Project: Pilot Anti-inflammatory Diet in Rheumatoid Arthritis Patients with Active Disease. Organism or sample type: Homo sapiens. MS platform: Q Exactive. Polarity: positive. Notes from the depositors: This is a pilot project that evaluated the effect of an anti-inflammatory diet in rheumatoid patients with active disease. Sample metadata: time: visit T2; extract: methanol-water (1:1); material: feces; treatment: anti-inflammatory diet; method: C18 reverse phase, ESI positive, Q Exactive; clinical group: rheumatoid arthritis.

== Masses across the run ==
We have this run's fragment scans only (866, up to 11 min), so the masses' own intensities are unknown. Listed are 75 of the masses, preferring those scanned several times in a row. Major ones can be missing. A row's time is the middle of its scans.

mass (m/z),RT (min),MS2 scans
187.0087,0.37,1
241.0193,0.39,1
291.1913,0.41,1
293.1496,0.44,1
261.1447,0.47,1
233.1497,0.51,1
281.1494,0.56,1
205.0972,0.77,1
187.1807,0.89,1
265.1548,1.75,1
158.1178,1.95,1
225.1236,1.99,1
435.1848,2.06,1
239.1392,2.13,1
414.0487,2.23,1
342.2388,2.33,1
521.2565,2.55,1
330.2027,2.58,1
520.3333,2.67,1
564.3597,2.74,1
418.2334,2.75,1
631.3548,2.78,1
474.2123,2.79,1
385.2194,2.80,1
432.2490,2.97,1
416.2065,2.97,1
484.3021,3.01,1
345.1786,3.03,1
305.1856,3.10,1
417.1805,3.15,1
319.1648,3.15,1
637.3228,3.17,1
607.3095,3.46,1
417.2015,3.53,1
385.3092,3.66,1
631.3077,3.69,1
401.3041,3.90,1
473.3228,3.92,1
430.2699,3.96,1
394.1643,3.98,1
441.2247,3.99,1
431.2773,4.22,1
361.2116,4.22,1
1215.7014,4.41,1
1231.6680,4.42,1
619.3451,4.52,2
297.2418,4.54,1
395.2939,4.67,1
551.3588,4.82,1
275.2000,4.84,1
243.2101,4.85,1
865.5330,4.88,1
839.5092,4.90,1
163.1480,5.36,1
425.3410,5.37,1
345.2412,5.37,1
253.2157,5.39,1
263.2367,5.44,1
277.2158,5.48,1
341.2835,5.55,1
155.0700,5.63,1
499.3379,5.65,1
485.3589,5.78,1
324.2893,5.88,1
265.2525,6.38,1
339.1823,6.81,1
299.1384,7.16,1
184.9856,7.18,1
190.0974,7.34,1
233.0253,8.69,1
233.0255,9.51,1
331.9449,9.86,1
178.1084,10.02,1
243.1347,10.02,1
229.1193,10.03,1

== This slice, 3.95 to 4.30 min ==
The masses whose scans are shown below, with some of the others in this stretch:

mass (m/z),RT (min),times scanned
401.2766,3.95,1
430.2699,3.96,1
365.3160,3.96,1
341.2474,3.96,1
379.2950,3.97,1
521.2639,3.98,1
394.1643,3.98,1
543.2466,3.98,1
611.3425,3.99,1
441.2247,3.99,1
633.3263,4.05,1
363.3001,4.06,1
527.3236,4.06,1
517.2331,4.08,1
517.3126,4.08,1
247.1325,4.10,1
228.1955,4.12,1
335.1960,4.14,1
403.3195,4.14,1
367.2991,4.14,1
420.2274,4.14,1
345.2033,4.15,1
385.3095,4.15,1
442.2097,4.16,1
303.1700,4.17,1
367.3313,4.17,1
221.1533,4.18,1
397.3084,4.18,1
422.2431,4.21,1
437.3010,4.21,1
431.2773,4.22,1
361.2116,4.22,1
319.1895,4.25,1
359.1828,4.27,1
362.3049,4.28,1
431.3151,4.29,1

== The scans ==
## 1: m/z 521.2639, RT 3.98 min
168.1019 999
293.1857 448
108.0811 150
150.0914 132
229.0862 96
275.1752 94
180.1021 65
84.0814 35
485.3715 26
Tentative formulas, best first: C30H37N2O6+, score 0.54. Under C30H37N2O6+: fragment formulas: 293.1857 C16H25N2O3+, 275.1752 C16H23N2O2+, 229.0862 C14H13O3+, 180.1021 C10H14NO2+, 168.1019 C9H14NO2+, 150.0914 C9H12NO+, 108.0811 C7H10N+.

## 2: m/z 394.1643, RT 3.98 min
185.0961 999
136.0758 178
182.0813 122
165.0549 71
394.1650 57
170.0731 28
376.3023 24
Likely COc1ccc2cc(C(C)C(=O)NC(Cc3ccc(O)cc3)C(=O)O)ccc2c1 (C23H23NO5, [M+H]+).
Ranked candidates for C23H23NO5 [M+H]+:
- COc1ccc2cc(C(C)C(=O)NC(Cc3ccc(O)cc3)C(=O)O)ccc2c1, p=0.73
- not listed, p=0.27
Peak assignments:
- 136.0758: C8H10NO+ tyrosine immonium
- 165.0549: C9H9O3+ from *C(Cc1ccc(O)cc1)C(=O)O
- 182.0813: C9H12NO3+ from *NC(Cc1ccc(O)cc1)C(=O)O
- 185.0961: C13H13O+ from *C(C)c1ccc2cc(OC)ccc2c1
- 394.1650: C23H24NO5+ (precursor)

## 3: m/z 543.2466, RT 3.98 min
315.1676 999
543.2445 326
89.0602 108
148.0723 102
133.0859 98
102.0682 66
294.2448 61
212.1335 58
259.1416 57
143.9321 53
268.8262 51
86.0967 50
Fragments with one fitting formula: 89.0602 C4H9O2+, 86.0967 C5H12N+.

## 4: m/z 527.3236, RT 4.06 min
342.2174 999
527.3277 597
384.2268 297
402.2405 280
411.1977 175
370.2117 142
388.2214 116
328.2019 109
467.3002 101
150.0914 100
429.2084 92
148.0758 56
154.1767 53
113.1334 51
Fragments with one fitting formula: 150.0914 C9H12NO+, 113.1334 C8H17+.

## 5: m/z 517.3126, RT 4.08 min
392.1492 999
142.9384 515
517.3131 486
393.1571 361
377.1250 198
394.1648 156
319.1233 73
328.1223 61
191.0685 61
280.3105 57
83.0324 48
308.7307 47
Ion formula probably C28H46NaO7+. A better scan would help confirm this. Much of the strong signal is not assigned to this ion.

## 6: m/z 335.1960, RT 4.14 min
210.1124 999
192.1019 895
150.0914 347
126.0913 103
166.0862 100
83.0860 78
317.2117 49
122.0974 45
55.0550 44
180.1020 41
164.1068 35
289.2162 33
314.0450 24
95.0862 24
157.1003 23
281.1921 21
Ion formula probably C18H27N2O4+.
Peak assignments:
- 55.0550: C4H7+
- 83.0860: C6H11+
- 122.0974: C8H12N+
- 126.0913: C7H12NO+
- 150.0914: C9H12NO+
- 166.0862: C9H12NO2+
- 180.1020: C10H14NO2+
- 192.1019: C11H14NO2+
- 210.1124: C11H16NO3+

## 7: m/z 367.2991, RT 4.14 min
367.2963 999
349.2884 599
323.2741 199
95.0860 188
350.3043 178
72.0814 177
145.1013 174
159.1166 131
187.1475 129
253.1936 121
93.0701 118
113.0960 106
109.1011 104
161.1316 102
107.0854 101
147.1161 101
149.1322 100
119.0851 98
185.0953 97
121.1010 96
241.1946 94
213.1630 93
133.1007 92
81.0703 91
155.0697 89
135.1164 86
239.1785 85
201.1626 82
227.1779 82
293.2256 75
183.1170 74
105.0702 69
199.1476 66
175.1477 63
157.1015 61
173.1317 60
Losses from the precursor: H2O to 349.2884. Fragments with one fitting formula: 159.1166 C12H15+, 157.1015 C12H13+, 149.1322 C11H17+, 145.1013 C11H13+, 135.1164 C10H15+, 133.1007 C10H13+, 121.1010 C9H13+, 119.0851 C9H11+, 109.1011 C8H13+, 107.0854 C8H11+, 105.0702 C8H9+, 95.0860 C7H11+, 93.0701 C7H9+, 81.0703 C6H9+, 72.0814 C4H10N+.

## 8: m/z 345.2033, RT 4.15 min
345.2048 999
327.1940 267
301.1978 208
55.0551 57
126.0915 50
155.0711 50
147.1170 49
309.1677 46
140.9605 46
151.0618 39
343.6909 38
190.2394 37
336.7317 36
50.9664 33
Ion formula probably C19H30NaO4+.

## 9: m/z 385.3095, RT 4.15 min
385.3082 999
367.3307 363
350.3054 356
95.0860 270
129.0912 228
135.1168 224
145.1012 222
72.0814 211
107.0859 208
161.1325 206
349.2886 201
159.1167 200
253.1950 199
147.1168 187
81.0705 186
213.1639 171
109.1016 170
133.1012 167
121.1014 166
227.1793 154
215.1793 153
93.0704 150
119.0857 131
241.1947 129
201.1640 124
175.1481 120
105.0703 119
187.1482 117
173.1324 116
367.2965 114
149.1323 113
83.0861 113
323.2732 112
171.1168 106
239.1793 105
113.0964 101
Losses from the precursor: 2 H2O to 349.2886. Fragments with one fitting formula: 173.1324 C13H17+, 171.1168 C13H15+, 161.1325 C12H17+, 159.1167 C12H15+, 149.1323 C11H17+, 147.1168 C11H15+, 145.1012 C11H13+, 135.1168 C10H15+, 133.1012 C10H13+, 129.0912 C7H13O2+, 121.1014 C9H13+, 119.0857 C9H11+, 113.0964 C7H13O+, 109.1016 C8H13+, 107.0859 C8H11+, 105.0703 C8H9+, 95.0860 C7H11+, 93.0704 C7H9+, 83.0861 C6H11+, 81.0705 C6H9+, 72.0814 C4H10N+.

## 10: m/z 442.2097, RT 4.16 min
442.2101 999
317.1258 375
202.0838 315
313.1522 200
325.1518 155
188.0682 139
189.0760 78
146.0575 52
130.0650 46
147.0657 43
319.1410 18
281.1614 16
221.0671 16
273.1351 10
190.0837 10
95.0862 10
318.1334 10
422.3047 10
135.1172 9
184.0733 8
C25H29N3NaO3+; most likely C25H29N3O3 as [M+Na]+. No structure assigned.
Peak assignments:
- 130.0650: C9H8N+
- 146.0575: C7H9NNaO+
- 188.0682: C9H11NNaO2+
- 189.0760: C9H12NNaO2+•
- 202.0838: C10H13NNaO2+
- 313.1522: C16H22N2NaO3+
- 317.1258: C18H18N2NaO2+
- 319.1410: C18H20N2NaO2+
- 325.1518: C17H22N2NaO3+
- 442.2101: C25H29N3NaO3+ (precursor)

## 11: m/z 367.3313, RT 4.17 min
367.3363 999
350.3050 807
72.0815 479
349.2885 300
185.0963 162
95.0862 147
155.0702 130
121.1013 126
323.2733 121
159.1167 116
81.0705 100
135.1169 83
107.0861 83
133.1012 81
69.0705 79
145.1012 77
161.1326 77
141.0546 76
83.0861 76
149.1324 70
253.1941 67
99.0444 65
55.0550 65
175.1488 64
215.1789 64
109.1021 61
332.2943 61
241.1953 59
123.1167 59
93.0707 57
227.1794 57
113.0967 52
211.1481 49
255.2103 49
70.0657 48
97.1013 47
Losses from the precursor: NH3 to 350.3050. Fragments with one fitting formula: 161.1326 C12H17+, 159.1167 C12H15+, 149.1324 C11H17+, 145.1012 C11H13+, 135.1169 C10H15+, 133.1012 C10H13+, 123.1167 C9H15+, 121.1013 C9H13+, 113.0967 C7H13O+, 107.0861 C8H11+, 99.0444 C5H7O2+, 97.1013 C7H13+, 95.0862 C7H11+, 93.0707 C7H9+, 83.0861 C6H11+, 81.0705 C6H9+, 72.0815 C4H10N+, 70.0657 C4H8N+, 69.0705 C5H9+, 55.0550 C4H7+.

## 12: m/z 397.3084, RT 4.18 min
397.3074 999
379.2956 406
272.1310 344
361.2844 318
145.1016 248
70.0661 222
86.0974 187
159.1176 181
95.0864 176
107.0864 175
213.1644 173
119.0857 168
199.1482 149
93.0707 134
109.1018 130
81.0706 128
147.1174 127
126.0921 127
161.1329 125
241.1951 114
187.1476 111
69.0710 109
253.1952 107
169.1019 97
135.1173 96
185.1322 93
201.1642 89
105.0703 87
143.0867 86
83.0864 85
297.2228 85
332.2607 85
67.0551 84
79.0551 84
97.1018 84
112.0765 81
Fragments with one fitting formula: 169.1019 C13H13+, 161.1329 C12H17+, 159.1176 C12H15+, 147.1174 C11H15+, 145.1016 C11H13+, 135.1173 C10H15+, 126.0921 C7H12NO+, 119.0857 C9H11+, 112.0765 C6H10NO+, 109.1018 C8H13+, 107.0864 C8H11+, 105.0703 C8H9+, 97.1018 C7H13+, 95.0864 C7H11+, 93.0707 C7H9+, 83.0864 C6H11+, 81.0706 C6H9+, 79.0551 C6H7+.

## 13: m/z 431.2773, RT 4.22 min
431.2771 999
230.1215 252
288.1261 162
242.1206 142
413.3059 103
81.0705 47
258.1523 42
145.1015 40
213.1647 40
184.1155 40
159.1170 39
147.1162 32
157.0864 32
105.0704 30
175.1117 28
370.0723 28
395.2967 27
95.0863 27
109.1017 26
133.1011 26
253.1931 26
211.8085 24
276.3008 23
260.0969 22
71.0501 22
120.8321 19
Fragments with one fitting formula: 159.1170 C12H15+, 157.0864 C8H13O3+, 145.1015 C11H13+, 133.1011 C10H13+, 109.1017 C8H13+, 105.0704 C8H9+, 95.0863 C7H11+, 81.0705 C6H9+.

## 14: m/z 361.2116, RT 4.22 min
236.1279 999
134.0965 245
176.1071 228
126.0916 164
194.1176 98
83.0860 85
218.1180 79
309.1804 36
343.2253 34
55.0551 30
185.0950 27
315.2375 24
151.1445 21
Tentative formulas, best first: C20H29N2O4+, score 0.87. The first would be C20H28N2O4 as [M+H]+. Under C20H29N2O4+: assigned product ions: 236.1279 C13H18NO3+, 218.1180 C13H16NO2+, 194.1176 C11H16NO2+, 176.1071 C11H14NO+, 134.0965 C9H12N+, 126.0916 C7H12NO+, 83.0860 C6H11+.

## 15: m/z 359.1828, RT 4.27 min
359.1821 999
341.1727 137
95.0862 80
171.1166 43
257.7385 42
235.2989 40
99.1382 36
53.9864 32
Ion formula probably C19H28NaO5+.
Peak assignments:
- 95.0862: C7H11+
- 171.1166: C13H15+
- 341.1727: C19H26NaO4+
- 359.1821: C19H28NaO5+ (precursor)

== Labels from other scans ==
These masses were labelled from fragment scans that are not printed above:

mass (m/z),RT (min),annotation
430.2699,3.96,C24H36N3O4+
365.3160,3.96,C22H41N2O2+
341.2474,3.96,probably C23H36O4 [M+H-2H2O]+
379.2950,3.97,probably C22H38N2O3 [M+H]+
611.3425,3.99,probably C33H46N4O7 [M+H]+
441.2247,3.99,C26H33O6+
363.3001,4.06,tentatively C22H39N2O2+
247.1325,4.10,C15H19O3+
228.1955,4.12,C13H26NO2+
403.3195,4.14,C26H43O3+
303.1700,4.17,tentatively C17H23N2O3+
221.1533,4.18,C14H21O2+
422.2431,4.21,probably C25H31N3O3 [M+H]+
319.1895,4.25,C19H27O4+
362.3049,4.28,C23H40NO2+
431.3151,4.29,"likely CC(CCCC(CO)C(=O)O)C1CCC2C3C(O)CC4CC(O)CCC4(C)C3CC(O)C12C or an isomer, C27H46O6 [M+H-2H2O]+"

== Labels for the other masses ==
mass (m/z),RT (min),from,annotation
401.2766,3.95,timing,probably [M+Na]+ of the molecule that gives 379.2950 (C22H38N2O3)
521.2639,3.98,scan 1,not assigned
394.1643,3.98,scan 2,"likely COc1ccc2cc(C(C)C(=O)NC(Cc3ccc(O)cc3)C(=O)O)ccc2c1, C23H23NO5 [M+H]+"
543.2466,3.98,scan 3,not assigned
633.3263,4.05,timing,probably [M+Na]+ of the molecule that gives 611.3425 (C33H46N4O7)
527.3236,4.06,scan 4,not assigned
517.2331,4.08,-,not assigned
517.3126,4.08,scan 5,tentatively C28H46NaO7+ (the spectrum may be mixed)
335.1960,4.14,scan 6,tentatively C18H27N2O4+
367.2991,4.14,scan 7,not assigned
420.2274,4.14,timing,probably [M+H]+ of the molecule that gives 442.2097 (C25H29N3O3)
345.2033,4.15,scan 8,tentatively C19H30NaO4+
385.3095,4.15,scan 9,not assigned
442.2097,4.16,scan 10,probably C25H29N3O3 [M+Na]+
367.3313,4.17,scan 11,not assigned
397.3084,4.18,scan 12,not assigned
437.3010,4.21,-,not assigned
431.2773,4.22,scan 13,not assigned
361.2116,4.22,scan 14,not assigned
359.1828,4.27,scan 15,tentatively C19H28NaO5+

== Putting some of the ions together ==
- At 3.97 min, 2 masses probably come from one molecule, C22H38N2O3: 379.2950 [M+H]+ and 401.2766 [M+Na]+.
- At 3.99 min, 2 masses probably come from one molecule, C33H46N4O7: 611.3425 [M+H]+ and 633.3263 [M+Na]+.
- At 4.16 min, 2 masses probably come from one molecule, C25H29N3O3: 442.2097 [M+Na]+ and 420.2274 [M+H]+.